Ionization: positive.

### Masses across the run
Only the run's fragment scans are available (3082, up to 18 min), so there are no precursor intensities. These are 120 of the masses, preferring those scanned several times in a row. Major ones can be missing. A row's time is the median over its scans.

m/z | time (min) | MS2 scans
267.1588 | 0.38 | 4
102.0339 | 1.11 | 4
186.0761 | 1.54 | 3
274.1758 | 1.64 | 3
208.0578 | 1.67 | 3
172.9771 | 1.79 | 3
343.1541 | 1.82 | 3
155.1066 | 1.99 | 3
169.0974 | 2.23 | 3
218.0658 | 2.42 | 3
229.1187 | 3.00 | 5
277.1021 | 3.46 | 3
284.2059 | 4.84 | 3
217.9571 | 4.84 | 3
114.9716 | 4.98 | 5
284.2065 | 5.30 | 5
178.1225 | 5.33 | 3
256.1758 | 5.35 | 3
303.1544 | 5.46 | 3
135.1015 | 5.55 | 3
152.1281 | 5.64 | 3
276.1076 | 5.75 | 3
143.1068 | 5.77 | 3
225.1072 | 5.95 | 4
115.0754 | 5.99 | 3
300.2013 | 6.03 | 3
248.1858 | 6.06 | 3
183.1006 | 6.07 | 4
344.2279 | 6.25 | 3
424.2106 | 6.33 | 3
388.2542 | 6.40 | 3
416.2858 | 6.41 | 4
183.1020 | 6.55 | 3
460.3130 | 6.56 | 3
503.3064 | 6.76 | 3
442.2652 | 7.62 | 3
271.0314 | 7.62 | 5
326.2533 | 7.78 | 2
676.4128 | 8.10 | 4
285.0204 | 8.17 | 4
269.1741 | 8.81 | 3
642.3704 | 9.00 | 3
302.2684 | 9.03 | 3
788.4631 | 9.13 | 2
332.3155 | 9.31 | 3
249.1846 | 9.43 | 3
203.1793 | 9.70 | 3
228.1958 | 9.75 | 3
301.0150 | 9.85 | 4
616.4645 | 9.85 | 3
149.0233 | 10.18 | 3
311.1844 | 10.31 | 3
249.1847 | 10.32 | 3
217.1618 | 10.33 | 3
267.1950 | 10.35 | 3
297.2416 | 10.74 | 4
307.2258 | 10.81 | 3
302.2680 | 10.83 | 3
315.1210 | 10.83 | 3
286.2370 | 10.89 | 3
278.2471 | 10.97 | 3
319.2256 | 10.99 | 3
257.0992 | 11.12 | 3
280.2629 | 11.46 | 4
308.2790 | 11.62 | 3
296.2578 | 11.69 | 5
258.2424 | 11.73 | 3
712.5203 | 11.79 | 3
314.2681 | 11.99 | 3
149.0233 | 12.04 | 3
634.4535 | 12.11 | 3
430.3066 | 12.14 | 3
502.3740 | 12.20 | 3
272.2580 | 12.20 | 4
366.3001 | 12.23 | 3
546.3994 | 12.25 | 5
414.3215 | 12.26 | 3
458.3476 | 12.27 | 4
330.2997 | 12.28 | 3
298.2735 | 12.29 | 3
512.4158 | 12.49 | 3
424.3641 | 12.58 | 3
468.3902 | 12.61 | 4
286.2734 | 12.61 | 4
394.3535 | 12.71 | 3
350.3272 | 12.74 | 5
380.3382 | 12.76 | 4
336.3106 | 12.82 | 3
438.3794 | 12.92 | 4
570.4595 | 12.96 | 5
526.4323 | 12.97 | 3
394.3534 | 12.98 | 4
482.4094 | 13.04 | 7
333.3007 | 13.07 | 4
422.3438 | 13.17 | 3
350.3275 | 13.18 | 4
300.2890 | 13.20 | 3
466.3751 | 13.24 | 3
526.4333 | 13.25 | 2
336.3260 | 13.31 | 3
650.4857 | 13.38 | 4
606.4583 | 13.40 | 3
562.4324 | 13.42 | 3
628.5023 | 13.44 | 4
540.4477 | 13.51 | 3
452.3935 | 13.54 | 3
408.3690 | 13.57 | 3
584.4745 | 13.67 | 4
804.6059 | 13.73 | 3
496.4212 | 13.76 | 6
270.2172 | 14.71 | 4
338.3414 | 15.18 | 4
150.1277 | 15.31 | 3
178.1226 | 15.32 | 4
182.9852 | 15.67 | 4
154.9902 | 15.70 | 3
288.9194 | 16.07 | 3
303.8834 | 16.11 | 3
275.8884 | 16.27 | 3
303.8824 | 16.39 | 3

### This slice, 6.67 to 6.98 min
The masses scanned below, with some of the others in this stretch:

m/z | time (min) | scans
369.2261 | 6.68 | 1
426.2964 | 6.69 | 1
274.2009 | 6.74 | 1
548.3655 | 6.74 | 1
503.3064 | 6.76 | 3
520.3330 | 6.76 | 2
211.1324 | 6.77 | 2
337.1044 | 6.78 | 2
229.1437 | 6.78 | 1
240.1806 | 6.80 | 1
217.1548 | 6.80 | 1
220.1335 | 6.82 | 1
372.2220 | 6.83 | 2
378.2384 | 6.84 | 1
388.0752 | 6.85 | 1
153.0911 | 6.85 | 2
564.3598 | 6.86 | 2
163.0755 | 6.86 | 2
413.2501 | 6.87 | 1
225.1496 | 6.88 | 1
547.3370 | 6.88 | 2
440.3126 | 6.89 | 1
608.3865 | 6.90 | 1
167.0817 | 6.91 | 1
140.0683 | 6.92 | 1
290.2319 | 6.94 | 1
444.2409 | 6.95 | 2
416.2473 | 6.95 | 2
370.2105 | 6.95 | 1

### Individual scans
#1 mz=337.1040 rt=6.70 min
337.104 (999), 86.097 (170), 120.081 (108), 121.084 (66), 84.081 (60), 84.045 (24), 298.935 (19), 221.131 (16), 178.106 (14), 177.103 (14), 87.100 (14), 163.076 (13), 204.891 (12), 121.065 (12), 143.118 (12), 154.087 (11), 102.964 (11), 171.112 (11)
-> Small ions: 154.087 C8H12NO2+, 121.065 C8H9O+, 120.081 C8H10N+, 86.097 C5H12N+, 84.081 C5H10N+, 84.045 C4H6NO+. Possible markers: 120.081 (phenylalanine immonium), 86.097 (leucine or isoleucine immonium), 84.081 (lysine or pipecolate immonium). No formula scored well. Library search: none.

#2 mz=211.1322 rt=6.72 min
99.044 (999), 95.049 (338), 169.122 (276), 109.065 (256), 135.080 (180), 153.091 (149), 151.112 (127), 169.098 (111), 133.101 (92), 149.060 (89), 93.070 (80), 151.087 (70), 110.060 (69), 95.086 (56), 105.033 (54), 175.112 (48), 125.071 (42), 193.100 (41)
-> Ion formula C12H19O3+; adduct and structure open. Confidence 1.00.
Peaks: 93.070: C7H9+ | 95.049: C6H7O+ | 95.086: C7H11+ | 99.044: C5H7O2+ | 105.033: C7H5O+ | 109.065: C7H9O+ | 133.101: C10H13+ loss of C2H6O3 | 135.080: C9H11O+ loss of C3H8O2 | 149.060: C9H9O2+ | 151.112: C10H15O+ loss of C2H4O2 | 153.091: C9H13O2+ loss of C3H6O | 169.122: C10H17O2+ loss of C2H2O | 175.112: C12H15O+ loss of 2 H2O

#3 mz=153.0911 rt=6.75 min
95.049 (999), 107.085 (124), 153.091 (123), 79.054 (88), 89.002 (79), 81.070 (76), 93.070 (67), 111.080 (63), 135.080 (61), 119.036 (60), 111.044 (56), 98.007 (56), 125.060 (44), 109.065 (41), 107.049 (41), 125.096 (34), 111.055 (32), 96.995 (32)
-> Ion formula C9H13O2+; adduct and structure open. Confidence 1.00.
Peaks: 79.054: C6H7+ loss of C3H6O2 | 81.070: C6H9+ loss of C3H4O2 | 93.070: C7H9+ loss of C2H4O2 | 95.049: C6H7O+ loss of C3H6O | 107.049: C7H7O+ loss of C2H6O | 107.085: C8H11+ loss of CH2O2 | 109.065: C7H9O+ loss of C2H4O | 111.044: C6H7O2+ loss of C3H6 | 111.080: C7H11O+ loss of C2H2O | 125.060: C7H9O2+ loss of C2H4 | 135.080: C9H11O+ loss of H2O | 153.091: C9H13O2+ (precursor)

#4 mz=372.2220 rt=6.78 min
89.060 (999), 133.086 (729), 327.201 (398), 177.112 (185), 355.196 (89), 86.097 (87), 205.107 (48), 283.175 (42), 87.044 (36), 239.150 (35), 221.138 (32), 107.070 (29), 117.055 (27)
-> C15H34NO9+; most likely C15H30O9 as [M+NH4]+. No structure assigned. Confidence 0.95. Class: Carboxylic acids and derivatives.
Peaks: 89.060: C4H9O2+ | 133.086: C6H13O3+ | 177.112: C8H17O4+ | 283.175: C12H27O7+ loss of C3H7NO2 | 327.201: C14H31O8+ loss of CH3NO | 355.196: C15H31O9+ loss of NH3
Possible structures for C15H30O9 [M+NH4]+ (probability): O=C(O)CCOCCOCCOCCOCCOCCOCCO 0.43 | COC(=O)COCCOCCOCCOCCOCCOCCO 0.09 | none of these 0.48

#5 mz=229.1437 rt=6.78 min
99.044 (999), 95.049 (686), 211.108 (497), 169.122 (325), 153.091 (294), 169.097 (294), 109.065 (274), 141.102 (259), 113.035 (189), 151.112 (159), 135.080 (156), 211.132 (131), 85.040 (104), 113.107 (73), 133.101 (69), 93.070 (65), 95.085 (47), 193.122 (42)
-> C12H21O4+; most likely C12H20O4 as [M+H]+. No structure assigned. Confidence 0.92.
Peaks: 93.070: C7H9+ | 95.049: C6H7O+ | 95.085: C7H11+ | 99.044: C5H7O2+ | 109.065: C7H9O+ | 133.101: C10H13+ | 135.080: C9H11O+ | 151.112: C10H15O+ loss of C2H6O3 | 153.091: C9H13O2+ loss of C3H8O2 | 169.122: C10H17O2+ loss of C2H4O2 | 193.122: C12H17O2+ loss of 2 H2O | 211.132: C12H19O3+ loss of H2O

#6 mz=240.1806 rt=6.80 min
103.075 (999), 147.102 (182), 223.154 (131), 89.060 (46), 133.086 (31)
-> [M+NH4]+ of C10H22O5: Tetraglyme, COCCOCCOCCOCCOC. Confidence 0.97. Class: Organooxygen compounds.
Peaks: 89.060: C4H9O2+ from *COCCOC | 103.075: C5H11O2+ from *CCOCCOC | 147.102: C7H15O3+ from *CCOCCOCCOC | 223.154: C10H23O5+ loss of NH3
Possible structures for C10H22O5 [M+NH4]+ (probability): Tetraglyme, COCCOCCOCCOCCOC 0.97 | none of these 0.03

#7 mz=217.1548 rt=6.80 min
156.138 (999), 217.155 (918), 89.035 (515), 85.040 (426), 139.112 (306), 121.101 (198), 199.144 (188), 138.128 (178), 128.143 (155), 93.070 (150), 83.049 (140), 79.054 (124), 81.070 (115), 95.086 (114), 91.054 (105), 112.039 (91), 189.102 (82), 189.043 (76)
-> Ion formula C10H21N2O3+; adduct and structure open. Confidence 1.00.
Peaks: 79.054: C6H7+ | 81.070: C6H9+ | 83.049: C5H7O+ | 85.040: C3H5N2O+ | 89.035: C2H5N2O2+ | 91.054: C7H7+ | 93.070: C7H9+ | 95.086: C7H11+ | 112.039: C5H6NO2+ | 121.101: C9H13+ | 128.143: C8H18N+ loss of C2H3NO3 | 138.128: C9H16N+ loss of CH5NO3 | 139.112: C9H15O+ loss of CH6N2O2 | 156.138: C9H18NO+ loss of CH3NO2 | 199.144: C10H19N2O2+ loss of H2O | 217.155: C10H21N2O3+ (precursor)

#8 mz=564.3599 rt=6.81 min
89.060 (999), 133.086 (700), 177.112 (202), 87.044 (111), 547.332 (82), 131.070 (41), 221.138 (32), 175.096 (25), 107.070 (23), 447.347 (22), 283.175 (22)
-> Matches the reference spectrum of dodecaethylene glycol. Formula C24H50O13, ion [M+NH4]+, structure OCCOCCOCCOCCOCCOCCOCCOCCOCCOCCOCCOCCO. Class: Organooxygen compounds.
Peaks: 87.044: C4H7O2+ | 89.060: C4H9O2+ from *CCOCCO | 131.070: C6H11O3+ | 133.086: C6H13O3+ from *CCOCCOCCO | 175.096: C8H15O4+ | 177.112: C8H17O4+ from *CCOCCOCCOCCO | 221.138: C10H21O5+ from *CCOCCOCCOCCOCCO | 547.332: C24H51O13+ loss of NH3

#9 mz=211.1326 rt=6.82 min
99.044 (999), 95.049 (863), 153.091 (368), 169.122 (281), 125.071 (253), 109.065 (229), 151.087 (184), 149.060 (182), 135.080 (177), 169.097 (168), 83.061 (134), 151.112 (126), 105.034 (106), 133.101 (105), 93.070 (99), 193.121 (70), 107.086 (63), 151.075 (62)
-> Elutes with scan 5, and together they fit one molecule, C12H20O4, as [M+H]+ there and [M+H-H2O]+ here. That would make the ion C12H19O3+.
Peaks: 93.070: C7H9+ | 95.049: C6H7O+ | 99.044: C5H7O2+ | 105.034: C7H5O+ | 107.086: C8H11+ | 109.065: C7H9O+ | 133.101: C10H13+ loss of C2H6O3 | 135.080: C9H11O+ loss of C3H8O2 | 149.060: C9H9O2+ | 151.075: C9H11O2+ loss of C3H8O | 151.112: C10H15O+ loss of C2H4O2 | 153.091: C9H13O2+ loss of C3H6O | 169.122: C10H17O2+ loss of C2H2O

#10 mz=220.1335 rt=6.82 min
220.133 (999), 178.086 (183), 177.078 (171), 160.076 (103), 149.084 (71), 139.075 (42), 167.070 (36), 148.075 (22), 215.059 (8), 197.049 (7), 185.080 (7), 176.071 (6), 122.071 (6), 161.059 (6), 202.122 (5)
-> C13H18NO2+; most likely C13H17NO2 as [M+H]+. No structure assigned. Confidence 0.71.
Peaks: 139.075: C8H11O2+ loss of C5H7N | 148.075: C9H10NO+ loss of C4H8O | 149.084: C9H11NO+• | 160.076: C10H10NO+ loss of C3H8O | 177.078: C10H11NO2+• | 178.086: C10H12NO2+ loss of C3H6 | 220.133: C13H18NO2+ (precursor)

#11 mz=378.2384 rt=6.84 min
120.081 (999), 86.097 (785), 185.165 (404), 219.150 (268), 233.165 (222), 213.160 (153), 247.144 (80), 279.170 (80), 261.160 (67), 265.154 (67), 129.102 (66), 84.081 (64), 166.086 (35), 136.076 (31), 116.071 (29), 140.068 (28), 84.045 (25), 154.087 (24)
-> Tentatively Ile-Val-Phe, CCC(C)C(N)C(=O)NC(C(=O)NC(Cc1ccccc1)C(=O)O)C(C)C or a related isomer (C20H31N3O4, [M+H]+). Confidence 0.52. Class: Polypeptides.
Peaks: 84.081: C5H10N+ | 86.097: C5H12N+ | 120.081: C8H10N+ | 129.102: C6H13N2O+ | 185.165: C10H21N2O+ | 213.160: C11H21N2O2+ | 219.150: C13H19N2O+ | 233.165: C14H21N2O+ | 247.144: C14H19N2O2+ | 261.160: C15H21N2O2+ | 265.154: C14H21N2O3+ | 279.170: C15H23N2O3+ loss of C5H9NO
Possible structures for C20H31N3O4 [M+H]+ (probability): Ile-Val-Phe, CCC(C)C(N)C(=O)NC(C(=O)NC(Cc1ccccc1)C(=O)O)C(C)C 0.13 | Leu-Val-Phe, CC(C)CC(N)C(=O)NC(C(=O)NC(Cc1ccccc1)C(=O)O)C(C)C 0.10 | Val-Leu-Phe, CC(C)CC(NC(=O)C(N)C(C)C)C(=O)NC(Cc1ccccc1)C(=O)O 0.07 | Val-Ile-Phe, CCC(C)C(NC(=O)C(N)C(C)C)C(=O)NC(Cc1ccccc1)C(=O)O 0.06 | none of these 0.64

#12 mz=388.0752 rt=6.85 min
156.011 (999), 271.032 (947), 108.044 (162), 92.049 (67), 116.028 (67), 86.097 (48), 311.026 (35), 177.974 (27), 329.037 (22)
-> Small ions: 92.049 C6H6N+. Tentative formulas, best first: C21H14N3O3S+, score 0.47. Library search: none.

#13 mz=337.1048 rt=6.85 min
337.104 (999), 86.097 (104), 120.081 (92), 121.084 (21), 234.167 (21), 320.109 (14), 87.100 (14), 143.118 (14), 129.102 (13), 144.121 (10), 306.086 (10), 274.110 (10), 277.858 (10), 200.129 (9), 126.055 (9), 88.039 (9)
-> Small ions: 143.118 C7H15N2O+, 126.055 C6H8NO2+, 120.081 C8H10N+, 88.039 C3H6NO2+, 86.097 C5H12N+. Possible markers: 120.081 (phenylalanine immonium), 86.097 (leucine or isoleucine immonium). No formula scored well. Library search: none.

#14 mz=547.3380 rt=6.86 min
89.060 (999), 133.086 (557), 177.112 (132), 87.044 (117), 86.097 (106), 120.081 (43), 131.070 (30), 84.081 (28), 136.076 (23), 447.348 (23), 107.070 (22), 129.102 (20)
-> Comes out with scan 8, and the two masses fit one molecule, C24H50O13, as [M+NH4]+ there and [M+H]+ here. Going by this scan only: Small ions: 89.060 C4H9O2+, 87.044 C4H7O2+, 86.097 C5H12N+. Possible markers: 89.060 (polyethylene glycol unit). Tentative formulas, best first: C30H47N2O7+, score 0.38. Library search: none.

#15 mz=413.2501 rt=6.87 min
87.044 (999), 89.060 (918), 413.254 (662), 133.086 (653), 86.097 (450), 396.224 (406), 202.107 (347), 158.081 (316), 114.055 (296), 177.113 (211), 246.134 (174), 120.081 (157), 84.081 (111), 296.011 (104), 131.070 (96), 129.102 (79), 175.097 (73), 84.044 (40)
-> Precursor loses NH3 to 396.224. Small ions: 158.081 C7H12NO3+, 120.081 C8H10N+, 114.055 C5H8NO2+, 89.060 C4H9O2+, 87.044 C4H7O2+, 86.097 C5H12N+, 84.081 C5H10N+. Possible markers: 120.081 (phenylalanine immonium), 89.060 (polyethylene glycol unit), 86.097 (leucine or isoleucine immonium). No formula scored well. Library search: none.

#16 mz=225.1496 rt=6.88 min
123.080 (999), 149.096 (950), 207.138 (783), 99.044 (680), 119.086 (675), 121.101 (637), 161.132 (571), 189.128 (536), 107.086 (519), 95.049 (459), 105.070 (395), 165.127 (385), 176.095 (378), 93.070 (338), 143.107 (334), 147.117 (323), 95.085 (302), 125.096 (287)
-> Precursor loses H2O to 207.138, 2 H2O to 189.128. Small ions: 161.132 C12H17+, 149.096 C10H13O+, 147.117 C11H15+, 143.107 C8H15O2+, 121.101 C9H13+, 119.086 C9H11+, 107.086 C8H11+, 105.070 C8H9+, 95.085 C7H11+, 93.070 C7H9+. No formula scored well. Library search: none.

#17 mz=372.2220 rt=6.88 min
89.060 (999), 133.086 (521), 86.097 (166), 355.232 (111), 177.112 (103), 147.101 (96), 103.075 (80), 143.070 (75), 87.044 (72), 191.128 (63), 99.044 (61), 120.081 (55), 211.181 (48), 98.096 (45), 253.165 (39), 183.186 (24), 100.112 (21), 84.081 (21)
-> C15H34NO9+; most likely C15H30O9 as [M+NH4]+. No structure assigned. Confidence 0.88. Class: Carboxylic acids and derivatives. A better scan would help confirm this.
Peaks: 87.044: C4H7O2+ | 89.060: C4H9O2+ | 99.044: C5H7O2+ | 103.075: C5H11O2+ | 133.086: C6H13O3+ | 143.070: C7H11O3+ | 147.101: C7H15O3+ | 177.112: C8H17O4+ | 191.128: C9H19O4+
Possible structures for C15H30O9 [M+NH4]+ (probability): O=C(O)CCOCCOCCOCCOCCOCCOCCO 0.35 | COC(=O)COCCOCCOCCOCCOCCOCCO 0.07 | none of these 0.58

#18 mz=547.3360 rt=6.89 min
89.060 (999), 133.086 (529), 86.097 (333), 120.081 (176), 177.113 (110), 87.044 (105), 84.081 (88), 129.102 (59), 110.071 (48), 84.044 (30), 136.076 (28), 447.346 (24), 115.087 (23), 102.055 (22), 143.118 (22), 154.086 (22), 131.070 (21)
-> Comes out with scan 8, and the two masses fit one molecule, C24H50O13, as [M+NH4]+ there and [M+H]+ here. From this scan alone: Small ions: 120.081 C8H10N+, 89.060 C4H9O2+, 87.044 C4H7O2+, 86.097 C5H12N+, 84.081 C5H10N+. Possible markers: 120.081 (phenylalanine immonium), 89.060 (polyethylene glycol unit), 86.097 (leucine or isoleucine immonium). Tentative formulas, best first: C30H47N2O7+, score 0.12. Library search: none.

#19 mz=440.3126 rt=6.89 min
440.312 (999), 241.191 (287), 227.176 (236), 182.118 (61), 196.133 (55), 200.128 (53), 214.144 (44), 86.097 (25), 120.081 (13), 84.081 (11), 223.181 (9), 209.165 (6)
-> Tentative formulas, best first: C23H42N3O5+, score 0.56. Top candidate: [M+H]+ of C23H41N3O5. Assuming C23H42N3O5+: peaks explained: 241.191 C13H25N2O2+, 227.176 C12H23N2O2+, 214.144 C11H20NO3+, 200.128 C10H18NO3+, 196.133 C11H18NO2+, 182.118 C10H16NO2+, 120.081 C8H10N+, 86.097 C5H12N+. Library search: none.

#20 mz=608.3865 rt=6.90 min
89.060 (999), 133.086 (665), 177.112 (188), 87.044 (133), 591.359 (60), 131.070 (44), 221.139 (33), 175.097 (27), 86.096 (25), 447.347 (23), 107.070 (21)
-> [M+NH4]+ of C26H54O14. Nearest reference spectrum HO-PEG13-OH, OCCOCCOCCOCCOCCOCCOCCOCCOCCOCCOCCOCCOCCO; the fit is partial, so an isomer is as likely.
Peaks: 87.044: C4H7O2+ | 89.060: C4H9O2+ | 133.086: C6H13O3+ | 177.112: C8H17O4+ | 221.139: C10H21O5+

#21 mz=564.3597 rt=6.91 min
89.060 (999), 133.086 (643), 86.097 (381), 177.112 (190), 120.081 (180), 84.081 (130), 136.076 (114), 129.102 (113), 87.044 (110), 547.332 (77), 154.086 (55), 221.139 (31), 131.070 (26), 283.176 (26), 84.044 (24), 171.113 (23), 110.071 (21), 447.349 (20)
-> Ion formula C24H54NO13+; adduct and structure open. Confidence 1.00. Class: Organooxygen compounds.
Peaks: 87.044: C4H7O2+ | 89.060: C4H9O2+ | 133.086: C6H13O3+ | 154.086: C8H12NO2+ | 177.112: C8H17O4+ | 547.332: C24H51O13+ loss of NH3

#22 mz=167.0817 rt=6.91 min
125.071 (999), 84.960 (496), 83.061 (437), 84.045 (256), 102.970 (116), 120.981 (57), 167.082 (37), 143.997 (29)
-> Ion formula C8H11N2O2+; adduct and structure open. Confidence 1.00.
Peaks: 83.061: C4H7N2+ loss of C4H4O2 | 84.045: C4H6NO+ loss of C4H5NO | 125.071: C6H9N2O+ loss of C2H2O | 167.082: C8H11N2O2+ (precursor)
Possible structures for C8H10N2O2 [M+H]+ (probability): N-(5-acetyl-1H-pyrrol-3-yl)acetamide, CC(=O)Nc1c[nH]c(C(C)=O)c1 0.08 | 1-(4-acetylpyrazin-1-yl)ethanone, CC(=O)N1C=CN(C(C)=O)C=C1 0.07 | none of these 0.85

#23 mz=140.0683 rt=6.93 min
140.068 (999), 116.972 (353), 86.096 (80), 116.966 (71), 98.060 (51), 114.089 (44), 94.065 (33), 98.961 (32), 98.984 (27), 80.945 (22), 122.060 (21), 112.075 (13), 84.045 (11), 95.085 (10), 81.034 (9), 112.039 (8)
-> No formula scored well. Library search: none.

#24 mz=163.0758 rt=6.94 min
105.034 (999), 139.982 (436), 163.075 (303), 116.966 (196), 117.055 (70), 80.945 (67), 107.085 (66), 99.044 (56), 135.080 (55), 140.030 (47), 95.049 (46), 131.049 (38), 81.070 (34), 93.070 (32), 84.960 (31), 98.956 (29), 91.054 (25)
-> Ion formula C10H11O2+; adduct and structure open. Confidence 1.00.
Peaks: 95.049: C6H7O+ loss of C4H4O | 99.044: C5H7O2+ loss of C5H4 | 105.034: C7H5O+ loss of C3H6O | 107.085: C8H11+ loss of C2O2 | 135.080: C9H11O+ loss of CO | 163.075: C10H11O2+ (precursor)

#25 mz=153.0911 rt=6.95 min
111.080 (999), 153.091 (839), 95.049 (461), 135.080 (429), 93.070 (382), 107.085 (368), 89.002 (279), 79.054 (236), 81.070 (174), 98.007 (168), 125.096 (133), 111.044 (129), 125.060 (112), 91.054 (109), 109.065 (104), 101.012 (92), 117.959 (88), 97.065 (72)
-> Ion formula C9H13O2+; adduct and structure open. Confidence 1.00.
Peaks: 79.054: C6H7+ loss of C3H6O2 | 81.070: C6H9+ loss of C3H4O2 | 91.054: C7H7+ loss of C2H6O2 | 93.070: C7H9+ loss of C2H4O2 | 95.049: C6H7O+ loss of C3H6O | 97.065: C6H9O+ loss of C3H4O | 107.085: C8H11+ loss of CH2O2 | 109.065: C7H9O+ loss of C2H4O | 111.044: C6H7O2+ loss of C3H6 | 111.080: C7H11O+ loss of C2H2O | 125.060: C7H9O2+ loss of C2H4 | 125.096: C8H13O+ loss of CO | 135.080: C9H11O+ loss of H2O | 153.091: C9H13O2+ (precursor)

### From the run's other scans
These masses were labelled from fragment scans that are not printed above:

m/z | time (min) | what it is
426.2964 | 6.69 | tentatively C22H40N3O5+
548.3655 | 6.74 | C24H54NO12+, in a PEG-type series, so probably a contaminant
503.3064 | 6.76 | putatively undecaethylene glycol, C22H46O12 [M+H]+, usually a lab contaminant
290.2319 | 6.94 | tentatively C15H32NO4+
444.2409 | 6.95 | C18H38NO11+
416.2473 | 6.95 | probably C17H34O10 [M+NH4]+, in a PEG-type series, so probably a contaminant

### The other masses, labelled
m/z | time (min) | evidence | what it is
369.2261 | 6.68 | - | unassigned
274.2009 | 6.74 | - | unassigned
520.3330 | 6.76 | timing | probably [M+NH4]+ of the molecule that gives 503.3064 (putatively undecaethylene glycol), usually a lab contaminant
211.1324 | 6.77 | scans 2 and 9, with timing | probably [M+H-H2O]+ of the molecule that gives 229.1437 (C12H20O4)
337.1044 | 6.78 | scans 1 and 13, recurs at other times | unassigned (perhaps background, or a peak's tail)
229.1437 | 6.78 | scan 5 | probably C12H20O4 [M+H]+
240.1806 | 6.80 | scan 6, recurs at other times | Tetraglyme, C10H22O5 [M+NH4]+, usually a lab contaminant (perhaps background, or a peak's tail)
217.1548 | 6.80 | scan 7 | C10H21N2O3+
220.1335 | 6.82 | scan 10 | probably C13H17NO2 [M+H]+
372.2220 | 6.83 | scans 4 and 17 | probably C15H30O9 [M+NH4]+, in a PEG-type series, so probably a contaminant
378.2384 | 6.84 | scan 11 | tentatively Ile-Val-Phe or an isomer, C20H31N3O4 [M+H]+
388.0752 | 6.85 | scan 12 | unassigned
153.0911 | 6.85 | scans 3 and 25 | C9H13O2+
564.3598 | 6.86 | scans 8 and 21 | putatively dodecaethylene glycol, C24H50O13 [M+NH4]+, usually a lab contaminant
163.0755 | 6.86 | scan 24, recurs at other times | C10H11O2+ (perhaps background, or a peak's tail)
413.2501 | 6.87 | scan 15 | unassigned
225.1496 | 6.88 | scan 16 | unassigned
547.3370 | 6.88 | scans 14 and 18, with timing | probably [M+H]+ of the molecule that gives 564.3598 (putatively dodecaethylene glycol), usually a lab contaminant
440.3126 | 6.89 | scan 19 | unassigned
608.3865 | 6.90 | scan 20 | tentatively HO-PEG13-OH or an isomer, C26H54O14 [M+NH4]+, usually a lab contaminant
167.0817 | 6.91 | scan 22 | C8H11N2O2+
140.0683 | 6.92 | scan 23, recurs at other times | unassigned (perhaps background, or a peak's tail)
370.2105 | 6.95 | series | probably an ethoxylated polymer, in a series 44.026 Da apart in neutral mass

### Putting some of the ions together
- At 6.76 min, 2 masses probably come from one molecule, putatively undecaethylene glycol (C22H46O12), usually a lab contaminant: 503.3064 [M+H]+ and 520.3330 [M+NH4]+.
- At 6.78 min, 2 masses probably come from one molecule, C12H20O4: 229.1437 [M+H]+ and 211.1324 [M+H-H2O]+.
- At 6.86 min, 2 masses probably come from one molecule, putatively dodecaethylene glycol (C24H50O13), usually a lab contaminant: 564.3598 [M+NH4]+ and 547.3370 [M+H]+.